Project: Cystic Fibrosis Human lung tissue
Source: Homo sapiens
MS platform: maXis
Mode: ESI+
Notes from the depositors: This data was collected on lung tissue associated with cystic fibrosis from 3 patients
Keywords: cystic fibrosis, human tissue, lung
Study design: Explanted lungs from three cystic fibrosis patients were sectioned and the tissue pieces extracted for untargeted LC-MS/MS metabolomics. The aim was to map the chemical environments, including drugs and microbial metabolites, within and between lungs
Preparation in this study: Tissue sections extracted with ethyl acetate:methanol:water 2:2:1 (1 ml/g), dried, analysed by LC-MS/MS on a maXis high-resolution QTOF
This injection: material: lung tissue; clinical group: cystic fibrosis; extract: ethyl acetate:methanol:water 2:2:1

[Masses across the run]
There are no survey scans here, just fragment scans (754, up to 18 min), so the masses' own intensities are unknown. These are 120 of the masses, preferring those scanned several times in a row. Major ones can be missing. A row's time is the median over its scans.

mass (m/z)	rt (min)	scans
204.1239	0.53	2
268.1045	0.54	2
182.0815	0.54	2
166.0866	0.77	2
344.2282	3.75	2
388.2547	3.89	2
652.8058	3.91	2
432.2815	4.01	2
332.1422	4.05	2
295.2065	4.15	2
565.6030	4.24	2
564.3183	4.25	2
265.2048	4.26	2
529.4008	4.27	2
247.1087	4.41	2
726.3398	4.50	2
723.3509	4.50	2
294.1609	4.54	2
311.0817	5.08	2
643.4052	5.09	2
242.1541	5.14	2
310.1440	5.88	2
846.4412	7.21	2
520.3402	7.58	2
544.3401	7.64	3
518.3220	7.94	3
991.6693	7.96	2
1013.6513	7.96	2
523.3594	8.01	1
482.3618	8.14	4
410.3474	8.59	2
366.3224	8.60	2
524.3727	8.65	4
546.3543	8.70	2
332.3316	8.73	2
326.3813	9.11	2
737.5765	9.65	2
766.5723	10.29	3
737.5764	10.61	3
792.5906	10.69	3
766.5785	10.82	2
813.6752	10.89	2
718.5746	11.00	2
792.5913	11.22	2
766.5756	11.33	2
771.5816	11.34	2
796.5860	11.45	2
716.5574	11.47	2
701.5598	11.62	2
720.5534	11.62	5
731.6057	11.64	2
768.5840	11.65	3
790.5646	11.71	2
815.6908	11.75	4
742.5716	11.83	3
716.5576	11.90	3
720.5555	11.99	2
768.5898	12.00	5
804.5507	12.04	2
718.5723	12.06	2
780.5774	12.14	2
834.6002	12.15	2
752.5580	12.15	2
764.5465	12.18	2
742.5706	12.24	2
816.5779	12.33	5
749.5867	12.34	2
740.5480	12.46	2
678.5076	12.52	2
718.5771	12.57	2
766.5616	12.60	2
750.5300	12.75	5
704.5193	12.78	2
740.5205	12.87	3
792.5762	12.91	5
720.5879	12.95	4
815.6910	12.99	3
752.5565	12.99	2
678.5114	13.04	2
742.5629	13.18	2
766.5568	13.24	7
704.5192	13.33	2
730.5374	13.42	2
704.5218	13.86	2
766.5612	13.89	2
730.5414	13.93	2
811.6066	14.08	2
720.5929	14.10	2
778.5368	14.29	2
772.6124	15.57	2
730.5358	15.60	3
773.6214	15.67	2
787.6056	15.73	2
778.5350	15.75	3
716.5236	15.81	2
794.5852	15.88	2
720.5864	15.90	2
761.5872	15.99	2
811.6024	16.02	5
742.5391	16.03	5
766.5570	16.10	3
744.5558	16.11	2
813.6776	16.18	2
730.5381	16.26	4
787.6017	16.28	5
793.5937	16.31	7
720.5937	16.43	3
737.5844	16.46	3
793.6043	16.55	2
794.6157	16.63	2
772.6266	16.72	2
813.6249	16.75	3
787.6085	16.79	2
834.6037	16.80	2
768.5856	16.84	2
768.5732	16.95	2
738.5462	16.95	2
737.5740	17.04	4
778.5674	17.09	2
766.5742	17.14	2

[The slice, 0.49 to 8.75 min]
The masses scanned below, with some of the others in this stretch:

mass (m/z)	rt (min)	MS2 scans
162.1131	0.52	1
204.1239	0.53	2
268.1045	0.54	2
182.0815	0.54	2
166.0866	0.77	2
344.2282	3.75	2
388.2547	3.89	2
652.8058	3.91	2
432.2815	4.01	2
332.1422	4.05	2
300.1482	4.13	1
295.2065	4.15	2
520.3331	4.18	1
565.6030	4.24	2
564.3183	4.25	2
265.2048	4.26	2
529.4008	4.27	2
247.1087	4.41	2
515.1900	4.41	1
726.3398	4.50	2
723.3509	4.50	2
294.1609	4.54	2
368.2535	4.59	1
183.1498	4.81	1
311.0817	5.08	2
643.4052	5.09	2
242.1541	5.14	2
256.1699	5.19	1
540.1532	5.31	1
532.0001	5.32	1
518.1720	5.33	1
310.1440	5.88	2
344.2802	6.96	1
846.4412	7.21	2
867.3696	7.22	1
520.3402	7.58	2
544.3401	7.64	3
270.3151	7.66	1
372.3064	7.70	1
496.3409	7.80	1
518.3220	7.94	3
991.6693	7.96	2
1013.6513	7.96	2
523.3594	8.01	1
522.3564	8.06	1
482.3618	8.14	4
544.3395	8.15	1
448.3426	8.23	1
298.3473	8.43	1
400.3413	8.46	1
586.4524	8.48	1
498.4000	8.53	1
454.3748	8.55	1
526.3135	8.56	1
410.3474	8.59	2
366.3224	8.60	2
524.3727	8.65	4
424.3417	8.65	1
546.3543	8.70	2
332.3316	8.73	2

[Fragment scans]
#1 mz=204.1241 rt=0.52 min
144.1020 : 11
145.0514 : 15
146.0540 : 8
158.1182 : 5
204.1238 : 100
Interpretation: Composition C9H18NO4+; not identified further. A better scan would help confirm this.

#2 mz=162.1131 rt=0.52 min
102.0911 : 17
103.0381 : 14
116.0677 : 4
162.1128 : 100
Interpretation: Composition C7H16NO3+; not identified further. (p = 1.00). Likely class: Organonitrogen compounds.
Peaks: 162.1128: C7H16NO3+ (precursor); 103.0381: C4H7O3+ loss of C3H9N; 102.0911: C5H12NO+ loss of C2H4O2

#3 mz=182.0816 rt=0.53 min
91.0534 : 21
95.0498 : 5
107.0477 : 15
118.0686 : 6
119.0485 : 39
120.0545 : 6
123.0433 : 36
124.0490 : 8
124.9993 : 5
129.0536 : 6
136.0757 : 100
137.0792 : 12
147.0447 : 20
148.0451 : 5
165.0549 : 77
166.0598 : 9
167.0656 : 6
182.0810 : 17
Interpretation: C9H11NO3, seen as [M+H]+. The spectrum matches Tyrosine, Oc1ccc(CC(N)C(=O)O)cc1 (MSI level 2). No standard was run, so an isomer is possible. Class: Carboxylic acids and derivatives.
Peaks: 182.0810: C9H12NO3+ (precursor); 165.0549: C9H9O3+ loss of NH3; 147.0447: C9H7O2+ loss of H2O + NH3; 136.0757: C8H10NO+ loss of CH2O2; 123.0433: C7H7O2+ loss of C2H5NO; 119.0485: C8H7O+ loss of CH5NO2; 107.0477: C7H7O+ loss of C2H5NO2; 91.0534: C7H7+ loss of C2H5NO3

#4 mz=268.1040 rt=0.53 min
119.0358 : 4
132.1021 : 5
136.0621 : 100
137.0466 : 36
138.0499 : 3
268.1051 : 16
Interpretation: [M+H]+ of C10H13N5O4, probably Adenosine, Nc1ncnc2c1ncn2C1OC(CO)C(O)C1O. (p = 0.84). Likely class: Purine nucleosides.
Peaks: 268.1051: C10H14N5O4+ (precursor); 137.0466: C5H5N4O+ loss of C5H9NO3; 136.0621: C5H6N5+ protonated adenine; 119.0358: C5H3N4+ loss of C5H11NO4
Ranked candidates for C10H13N5O4 [M+H]+: Adenosine, Nc1ncnc2c1ncn2C1OC(CO)C(O)C1O, p=0.84; not listed, p=0.16

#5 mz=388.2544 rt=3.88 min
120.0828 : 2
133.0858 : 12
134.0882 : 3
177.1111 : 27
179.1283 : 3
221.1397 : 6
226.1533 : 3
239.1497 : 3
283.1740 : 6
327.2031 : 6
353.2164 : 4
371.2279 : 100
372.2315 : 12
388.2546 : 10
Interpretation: [M+NH4]+ of C16H34O9, probably Octaethylene glycol, OCCOCCOCCOCCOCCOCCOCCOCCO. (p = 0.88). Likely class: Organooxygen compounds.
Peaks: 388.2546: C16H38NO9+ (precursor); 371.2279: C16H35O9+ loss of NH3; 327.2031: C14H31O8+ (piece *OCCOCCOCCOCCOCCOCCOCCO); 283.1740: C12H27O7+ (piece *OCCOCCOCCOCCOCCOCCO); 177.1111: C8H17O4+ (piece *CCOCCOCCOCCO); 133.0858: C6H13O3+ (piece *CCOCCOCCO)
Ranked candidates for C16H34O9 [M+NH4]+: Octaethylene glycol, OCCOCCOCCOCCOCCOCCOCCOCCO, p=0.88; not listed, p=0.12

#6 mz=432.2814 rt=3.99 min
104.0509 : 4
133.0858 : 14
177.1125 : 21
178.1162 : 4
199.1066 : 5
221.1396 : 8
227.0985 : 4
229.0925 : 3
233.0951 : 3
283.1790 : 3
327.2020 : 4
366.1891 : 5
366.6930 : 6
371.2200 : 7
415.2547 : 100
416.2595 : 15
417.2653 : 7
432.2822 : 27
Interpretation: [M+NH4]+ of C18H38O10, probably Nonaethylene glycol, OCCOCCOCCOCCOCCOCCOCCOCCOCCO. (p = 0.83). Likely class: Organooxygen compounds.
Peaks: 432.2822: C18H42NO10+ (precursor); 415.2547: C18H39O10+ loss of NH3; 327.2020: C14H31O8+ (piece *OCCOCCOCCOCCOCCOCCOCCO); 221.1396: C10H21O5+ (piece *CCOCCOCCOCCOCCO); 177.1125: C8H17O4+ (piece *CCOCCOCCOCCO); 133.0858: C6H13O3+ (piece *CCOCCOCCO)
Ranked candidates for C18H38O10 [M+NH4]+: Nonaethylene glycol, OCCOCCOCCOCCOCCOCCOCCOCCOCCO, p=0.83; not listed, p=0.17

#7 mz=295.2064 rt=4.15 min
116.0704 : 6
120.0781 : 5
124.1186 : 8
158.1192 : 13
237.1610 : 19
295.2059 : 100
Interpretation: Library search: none. No formula scored well.

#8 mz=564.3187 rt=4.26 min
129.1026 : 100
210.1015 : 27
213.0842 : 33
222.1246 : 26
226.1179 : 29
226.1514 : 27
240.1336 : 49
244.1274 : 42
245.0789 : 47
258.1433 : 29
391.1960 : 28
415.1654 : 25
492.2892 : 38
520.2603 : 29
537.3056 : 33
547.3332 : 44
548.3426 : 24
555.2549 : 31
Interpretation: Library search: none. No formula scored well. Losses from the precursor: HCN to 537.3056.

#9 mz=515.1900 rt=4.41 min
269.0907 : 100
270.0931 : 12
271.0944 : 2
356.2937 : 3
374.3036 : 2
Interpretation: Composition C26H28N4NaO6+; not identified further. (p = 0.90)

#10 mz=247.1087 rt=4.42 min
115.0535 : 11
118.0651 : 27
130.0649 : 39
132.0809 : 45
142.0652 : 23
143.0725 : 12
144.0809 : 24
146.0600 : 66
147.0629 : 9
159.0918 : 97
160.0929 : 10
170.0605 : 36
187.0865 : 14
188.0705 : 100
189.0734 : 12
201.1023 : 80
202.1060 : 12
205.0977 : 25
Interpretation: N-Acetyltryptophan, C13H14N2O3, [M+H]+, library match (level 2). SMILES CC(=O)NC(Cc1c[nH]c2ccccc12)C(=O)O. Compound class: Organic acids and derivatives / Carboxylic acids and derivatives.
Peaks: 205.0977: C11H13N2O2+ loss of C2H2O; 201.1023: C12H13N2O+ loss of CH2O2; 188.0705: C11H10NO2+ (piece *C(Cc1c[nH]c2ccccc12)C(=O)O); 187.0865: C11H11N2O+ loss of C2H4O2; 170.0605: C11H8NO+ loss of C2H7NO2; 159.0918: C10H11N2+ tryptophan immonium; 146.0600: C9H8NO+ loss of C4H7NO2; 144.0809: C10H10N+ loss of C3H5NO3; 142.0652: C10H8N+ loss of C3H7NO3; 132.0809: C9H10N+ (piece *Cc1c[nH]c2ccccc12); 130.0649: C9H8N+ indolylmethyl (quinolinium); 118.0651: C8H8N+ (piece *c1c[nH]c2ccccc12); 115.0535: C9H7+ loss of C4H8N2O3

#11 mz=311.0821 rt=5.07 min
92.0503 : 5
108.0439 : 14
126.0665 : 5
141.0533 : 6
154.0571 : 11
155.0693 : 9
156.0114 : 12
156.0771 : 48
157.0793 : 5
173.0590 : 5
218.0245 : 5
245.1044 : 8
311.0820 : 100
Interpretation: [M+H]+ of C12H14N4O4S, probably Sulfadimethoxine, COc1cc(NS(=O)(=O)c2ccc(N)cc2)nc(OC)n1. (p = 0.77). Likely class: Benzene and substituted derivatives.
Peaks: 311.0820: C12H15N4O4S+ (precursor); 245.1044: C12H13N4O2+ loss of H2O2S; 218.0245: C6H8N3O4S+ (piece *S(=O)(=O)Nc1cc(OC)nc(OC)n1); 156.0771: C6H10N3O2+ (piece *Nc1cc(OC)nc(OC)n1); 156.0114: C6H6NO2S+ (piece *S(=O)(=O)c1ccc(N)cc1); 126.0665: C5H8N3O+ loss of C7H7NO3S; 108.0439: C6H6NO+; 92.0503: C6H6N+ (piece *c1ccc(N)cc1)
Ranked candidates for C12H14N4O4S [M+H]+: Sulfadimethoxine, COc1cc(NS(=O)(=O)c2ccc(N)cc2)nc(OC)n1, p=0.77; sulphamoprine, COc1cc(OC)nc(NS(=O)(=O)c2ccc(N)cc2)n1, p=0.09; Sulfadoxine, COc1ncnc(NS(=O)(=O)c2ccc(N)cc2)c1OC, p=0.05; not listed, p=0.09

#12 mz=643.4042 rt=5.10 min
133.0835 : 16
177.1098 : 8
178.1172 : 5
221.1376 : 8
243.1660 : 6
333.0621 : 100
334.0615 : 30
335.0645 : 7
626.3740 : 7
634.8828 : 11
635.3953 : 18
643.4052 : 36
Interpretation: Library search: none. Formula candidates: C33H56N4NaO7+, score 0.15; C35H55N4O7+, score 0.08.

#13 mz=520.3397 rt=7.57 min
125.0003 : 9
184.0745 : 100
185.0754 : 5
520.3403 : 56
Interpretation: Probably LPC 18:2, C26H50NO7P, as [M+H]+. (p = 0.84)

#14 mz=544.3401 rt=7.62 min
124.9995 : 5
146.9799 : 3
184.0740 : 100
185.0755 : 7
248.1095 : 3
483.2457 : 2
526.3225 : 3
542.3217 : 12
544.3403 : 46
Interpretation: A weak lead: LPC 20:4, C28H50NO7P, [M+H]+. (p = 0.52)

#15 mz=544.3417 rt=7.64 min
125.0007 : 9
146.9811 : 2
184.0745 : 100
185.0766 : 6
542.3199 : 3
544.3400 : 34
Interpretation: A weak lead: LPC 20:4, C28H50NO7P, [M+H]+. (p = 0.53)

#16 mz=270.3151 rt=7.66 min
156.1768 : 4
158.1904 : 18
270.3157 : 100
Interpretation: Tentatively Dimethyldioctylammonium, CCCCCCCC[N+](C)(C)CCCCCCCC (C18H40N, [M]+). (p = 0.61). Likely class: Organonitrogen compounds.
Peaks: 270.3157: C18H40N+ (precursor); 158.1904: C10H24N+ loss of C8H16
Ranked candidates for C18H40N [M]+: Dimethyldioctylammonium, CCCCCCCC[N+](C)(C)CCCCCCCC, p=0.61; not listed, p=0.39

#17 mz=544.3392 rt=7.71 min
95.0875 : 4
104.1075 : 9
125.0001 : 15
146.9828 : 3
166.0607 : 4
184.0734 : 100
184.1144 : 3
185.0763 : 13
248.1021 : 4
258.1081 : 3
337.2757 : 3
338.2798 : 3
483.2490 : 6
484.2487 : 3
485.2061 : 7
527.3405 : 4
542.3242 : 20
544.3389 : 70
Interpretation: A weak lead: LPC 20:4, C28H50NO7P, [M+H]+. (p = 0.50).
Peaks: 544.3389: C28H51NO7P+ (precursor); 104.1075: C5H14NO+

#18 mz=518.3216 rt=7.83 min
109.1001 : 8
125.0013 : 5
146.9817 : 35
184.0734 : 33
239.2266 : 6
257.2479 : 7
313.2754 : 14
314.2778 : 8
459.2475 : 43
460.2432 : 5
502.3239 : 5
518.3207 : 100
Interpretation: A weak lead: LPC 16:0, C24H50NO7P, [M+Na]+. (p = 0.69).
Peaks: 518.3207: C24H50NNaO7P+ (precursor); 460.2432: C20H40NNaO7P+ loss of C4H10; 459.2475: C21H41NaO7P+ loss of C3H9N; 313.2754: C19H37O3+; 257.2479: C16H33O2+; 146.9817: C2H5NaO4P+

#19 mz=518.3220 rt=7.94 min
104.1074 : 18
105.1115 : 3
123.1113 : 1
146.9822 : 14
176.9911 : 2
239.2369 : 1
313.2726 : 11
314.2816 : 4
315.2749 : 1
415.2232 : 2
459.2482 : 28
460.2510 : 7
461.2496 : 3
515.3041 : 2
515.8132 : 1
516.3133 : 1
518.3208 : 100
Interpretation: Composition C24H50NNaO7P+; not identified further. (p = 1.00). Likely class: Glycerophospholipids.
Peaks: 518.3208: C24H50NNaO7P+ (precursor); 459.2482: C21H41NaO7P+ loss of C3H9N; 415.2232: C19H37NaO6P+ loss of C5H13NO; 313.2726: C19H37O3+; 239.2369: C16H31O+; 176.9911: C3H7NaO5P+; 146.9822: C2H5NaO4P+; 104.1074: C5H14NO+

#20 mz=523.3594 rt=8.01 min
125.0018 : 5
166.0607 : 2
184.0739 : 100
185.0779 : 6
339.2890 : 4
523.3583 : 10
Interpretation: Composition C26H53NO7P+; not identified further. (p = 0.95) Likely class: Glycerophospholipids. The selected precursor is its M+1 isotope peak.

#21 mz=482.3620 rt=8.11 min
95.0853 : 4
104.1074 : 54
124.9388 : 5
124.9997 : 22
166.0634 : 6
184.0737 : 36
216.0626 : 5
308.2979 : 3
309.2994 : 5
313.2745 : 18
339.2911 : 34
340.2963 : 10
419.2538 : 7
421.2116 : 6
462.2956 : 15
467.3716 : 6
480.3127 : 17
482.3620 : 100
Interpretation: A weak lead: LPC O-16:0, C24H52NO6P, [M+H]+. (p = 0.69).
Peaks: 482.3620: C24H53NO6P+ (precursor); 339.2911: C21H39O3+; 313.2745: C19H37O3+; 216.0626: C5H15NO6P+; 166.0634: C5H13NO3P+; 104.1074: C5H14NO+; 95.0853: C7H11+

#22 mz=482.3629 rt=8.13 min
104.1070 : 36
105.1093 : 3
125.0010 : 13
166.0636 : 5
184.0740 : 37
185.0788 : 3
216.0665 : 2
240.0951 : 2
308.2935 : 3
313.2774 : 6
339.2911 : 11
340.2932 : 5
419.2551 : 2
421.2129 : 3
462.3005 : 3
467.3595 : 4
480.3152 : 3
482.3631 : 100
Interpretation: Probably LPC O-16:0, C24H52NO6P, as [M+H]+. (p = 0.73).
Peaks: 482.3631: C24H53NO6P+ (precursor); 339.2911: C21H39O3+; 104.1070: C5H14NO+

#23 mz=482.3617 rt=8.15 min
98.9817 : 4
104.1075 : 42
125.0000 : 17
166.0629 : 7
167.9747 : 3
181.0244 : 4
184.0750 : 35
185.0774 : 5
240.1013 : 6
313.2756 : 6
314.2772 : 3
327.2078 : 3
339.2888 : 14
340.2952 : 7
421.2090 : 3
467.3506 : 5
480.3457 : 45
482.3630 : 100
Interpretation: Probably LPC O-16:0, C24H52NO6P, as [M+H]+.

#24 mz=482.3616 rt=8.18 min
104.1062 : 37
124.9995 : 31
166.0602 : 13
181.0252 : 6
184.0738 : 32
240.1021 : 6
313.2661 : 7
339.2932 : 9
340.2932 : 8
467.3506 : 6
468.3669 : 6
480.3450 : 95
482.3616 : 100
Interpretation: Probably LPC O-16:0, C24H52NO6P, as [M+H]+.

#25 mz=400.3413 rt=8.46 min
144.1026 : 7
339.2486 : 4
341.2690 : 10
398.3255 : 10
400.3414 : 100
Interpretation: Composition C23H46NO4+; not identified further. (p = 0.99). Likely class: Fatty Acyls.
Peaks: 400.3414: C23H46NO4+ (precursor); 341.2690: C20H37O4+ loss of C3H9N; 144.1026: C7H14NO2+

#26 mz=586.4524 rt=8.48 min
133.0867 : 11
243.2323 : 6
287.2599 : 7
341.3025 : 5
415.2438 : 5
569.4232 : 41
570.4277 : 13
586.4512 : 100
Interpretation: C29H64NO10+; most likely C29H60O10 as [M+NH4]+. No structure assigned. (p = 0.96). Likely class: Organooxygen compounds.
Peaks: 586.4512: C29H64NO10+ (precursor); 569.4232: C29H61O10+ loss of NH3; 287.2599: C17H35O3+; 243.2323: C15H31O2+; 133.0867: C6H13O3+
Ranked candidates for C29H60O10 [M+NH4]+: CCCCCCCCCCCOCCOCCOCCOCCOCCOCCOCCOCCOCCO, p=0.43; CC(C)CCCCCCCCOCCOCCOCCOCCOCCOCCOCCOCCOCCO (in silico), p=0.03; not listed, p=0.54

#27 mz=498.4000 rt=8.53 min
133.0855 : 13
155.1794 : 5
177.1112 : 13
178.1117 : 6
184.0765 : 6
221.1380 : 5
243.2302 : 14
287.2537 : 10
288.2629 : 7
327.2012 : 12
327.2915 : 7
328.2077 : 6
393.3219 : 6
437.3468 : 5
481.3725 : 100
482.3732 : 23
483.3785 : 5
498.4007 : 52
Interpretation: C25H56NO8+; most likely C25H52O8 as [M+NH4]+. No structure assigned. (p = 0.89).
Peaks: 498.4007: C25H56NO8+ (precursor); 481.3725: C25H53O8+ loss of NH3; 437.3468: C23H49O7+ loss of C2H7NO; 393.3219: C21H45O6+ loss of C4H11NO2; 327.2012: C14H31O8+ loss of C11H25N; 243.2302: C15H31O2+; 221.1380: C10H21O5+; 177.1112: C8H17O4+; 155.1794: C11H23+; 133.0855: C6H13O3+
Ranked candidates for C25H52O8 [M+NH4]+: CCCCCCCCCCCOCCOCCOCCOCCOCCOCCOCCO, p=0.50; not listed, p=0.50

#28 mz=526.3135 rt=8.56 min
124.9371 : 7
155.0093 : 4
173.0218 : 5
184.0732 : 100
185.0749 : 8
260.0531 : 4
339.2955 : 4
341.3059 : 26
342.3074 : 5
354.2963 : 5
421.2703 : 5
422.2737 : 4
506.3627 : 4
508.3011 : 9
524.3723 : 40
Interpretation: A weak lead: LPS 18:0, C24H48NO9P, [M+H]+. (p = 0.55).
Peaks: 508.3011: C24H47NO8P+ loss of H2O; 421.2703: C21H42O6P+ loss of C3H7NO3; 341.3059: C21H41O3+ loss of C3H8NO6P; 155.0093: C3H8O5P+

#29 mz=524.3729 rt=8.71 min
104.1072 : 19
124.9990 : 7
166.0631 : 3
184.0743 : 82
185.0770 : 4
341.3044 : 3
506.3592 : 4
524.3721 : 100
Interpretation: Fragments are those of a lysophosphatidylcholine. Mass fits LPC 18:0, C26H54NO7P, as [M+H]+. Branching and the place of the chain on the backbone are not determined.
Peaks: 524.3721: C26H55NO7P+ (precursor); 506.3592: C26H53NO6P+ loss of H2O; 104.1072: C5H14NO+

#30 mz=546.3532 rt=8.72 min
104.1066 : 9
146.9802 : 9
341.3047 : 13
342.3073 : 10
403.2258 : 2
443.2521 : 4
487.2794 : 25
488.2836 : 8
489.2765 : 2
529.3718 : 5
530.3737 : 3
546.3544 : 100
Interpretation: Comes out with scan 29, and the two masses fit one molecule, C26H54NO7P, as [M+H]+ there and [M+Na]+ here. A weak lead: LPC 18:0, C26H54NO7P, [M+Na]+. (p = 0.53).
Peaks: 546.3544: C26H54NNaO7P+ (precursor); 487.2794: C23H45NaO7P+ loss of C3H9N; 443.2521: C21H41NaO6P+ loss of C5H13NO; 403.2258: C18H37NaO6P+ loss of C8H17NO; 341.3047: C21H41O3+; 104.1066: C5H14NO+

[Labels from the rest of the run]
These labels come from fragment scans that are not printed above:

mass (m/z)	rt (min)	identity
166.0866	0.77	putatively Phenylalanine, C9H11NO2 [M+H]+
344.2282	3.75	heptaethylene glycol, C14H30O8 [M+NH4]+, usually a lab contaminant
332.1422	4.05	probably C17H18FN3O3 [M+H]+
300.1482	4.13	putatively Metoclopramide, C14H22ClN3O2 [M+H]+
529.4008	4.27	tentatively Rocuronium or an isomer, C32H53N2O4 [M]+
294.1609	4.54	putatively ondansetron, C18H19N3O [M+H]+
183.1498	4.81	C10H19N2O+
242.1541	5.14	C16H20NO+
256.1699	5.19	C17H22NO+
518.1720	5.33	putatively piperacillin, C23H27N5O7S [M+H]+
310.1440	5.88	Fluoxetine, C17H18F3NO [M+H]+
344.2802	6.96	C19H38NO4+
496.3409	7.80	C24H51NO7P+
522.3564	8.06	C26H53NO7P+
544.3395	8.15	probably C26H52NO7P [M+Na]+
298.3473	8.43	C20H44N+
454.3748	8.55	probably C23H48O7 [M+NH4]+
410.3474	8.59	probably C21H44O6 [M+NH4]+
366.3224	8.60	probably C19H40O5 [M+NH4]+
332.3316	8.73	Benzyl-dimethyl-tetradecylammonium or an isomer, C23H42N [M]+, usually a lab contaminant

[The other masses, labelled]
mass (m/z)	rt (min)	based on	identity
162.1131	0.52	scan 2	C7H16NO3+
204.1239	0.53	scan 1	probably C9H18NO4+
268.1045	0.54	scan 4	likely Adenosine, C10H13N5O4 [M+H]+
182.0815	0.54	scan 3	putatively Tyrosine, C9H11NO3 [M+H]+
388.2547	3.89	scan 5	likely Octaethylene glycol, C16H34O9 [M+NH4]+, usually a lab contaminant
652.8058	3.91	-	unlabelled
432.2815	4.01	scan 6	likely Nonaethylene glycol, C18H38O10 [M+NH4]+, usually a lab contaminant
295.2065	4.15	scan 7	unlabelled
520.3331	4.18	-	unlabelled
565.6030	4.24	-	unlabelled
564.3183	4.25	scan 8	unlabelled
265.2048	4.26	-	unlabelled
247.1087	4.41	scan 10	putatively N-Acetyltryptophan, C13H14N2O3 [M+H]+
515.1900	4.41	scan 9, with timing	probably [2M+Na]+ of the molecule that gives 247.1087 (putatively N-Acetyltryptophan)
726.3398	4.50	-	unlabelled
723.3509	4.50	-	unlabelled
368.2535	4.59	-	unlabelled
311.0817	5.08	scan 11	likely Sulfadimethoxine, C12H14N4O4S [M+H]+, often an added standard
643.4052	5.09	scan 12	unlabelled
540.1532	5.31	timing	probably [M+Na]+ of the molecule that gives 518.1720 (putatively piperacillin)
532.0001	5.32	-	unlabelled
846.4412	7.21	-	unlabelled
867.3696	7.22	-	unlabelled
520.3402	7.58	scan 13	likely LPC 18:2, C26H50NO7P [M+H]+
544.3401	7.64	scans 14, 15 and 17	tentatively LPC 20:4, C28H50NO7P [M+H]+
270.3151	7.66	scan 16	tentatively Dimethyldioctylammonium, C18H40N [M]+, usually a lab contaminant
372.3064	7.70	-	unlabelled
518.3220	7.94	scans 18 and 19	tentatively LPC 16:0, C24H50NO7P [M+Na]+
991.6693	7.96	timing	probably [2M+H]+ of the molecule that gives 518.3220 (tentatively LPC 16:0)
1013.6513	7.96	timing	probably [2M+Na]+ of the molecule that gives 518.3220 (tentatively LPC 16:0)
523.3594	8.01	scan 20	perhaps an isotope peak of C26H53NO7P+
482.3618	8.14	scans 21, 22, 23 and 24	likely LPC O-16:0, C24H52NO6P [M+H]+
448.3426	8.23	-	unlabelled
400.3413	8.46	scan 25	C23H46NO4+
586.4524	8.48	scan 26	probably C29H60O10 [M+NH4]+
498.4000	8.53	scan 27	probably C25H52O8 [M+NH4]+
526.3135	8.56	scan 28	tentatively LPS 18:0, C24H48NO9P [M+H]+
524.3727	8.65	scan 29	LPC 18:0, C26H54NO7P [M+H]+
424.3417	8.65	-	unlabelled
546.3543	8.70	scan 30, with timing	probably [M+Na]+ of the molecule that gives 524.3727 (LPC 18:0)

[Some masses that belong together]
- At 4.41 min, 2 masses probably come from one molecule, putatively N-Acetyltryptophan (C13H14N2O3): 247.1087 [M+H]+ and 515.1900 [2M+Na]+.
- At 5.33 min, 2 masses probably come from one molecule, putatively piperacillin (C23H27N5O7S): 518.1720 [M+H]+ and 540.1532 [M+Na]+.
- At 7.94 min, 3 masses probably come from one molecule, tentatively LPC 16:0 (C24H50NO7P): 518.3220 [M+Na]+, 991.6693 [2M+H]+ and 1013.6513 [2M+Na]+.
- At 8.65 min, 2 masses probably come from one molecule, LPC 18:0 (C26H54NO7P): 524.3727 [M+H]+ and 546.3543 [M+Na]+.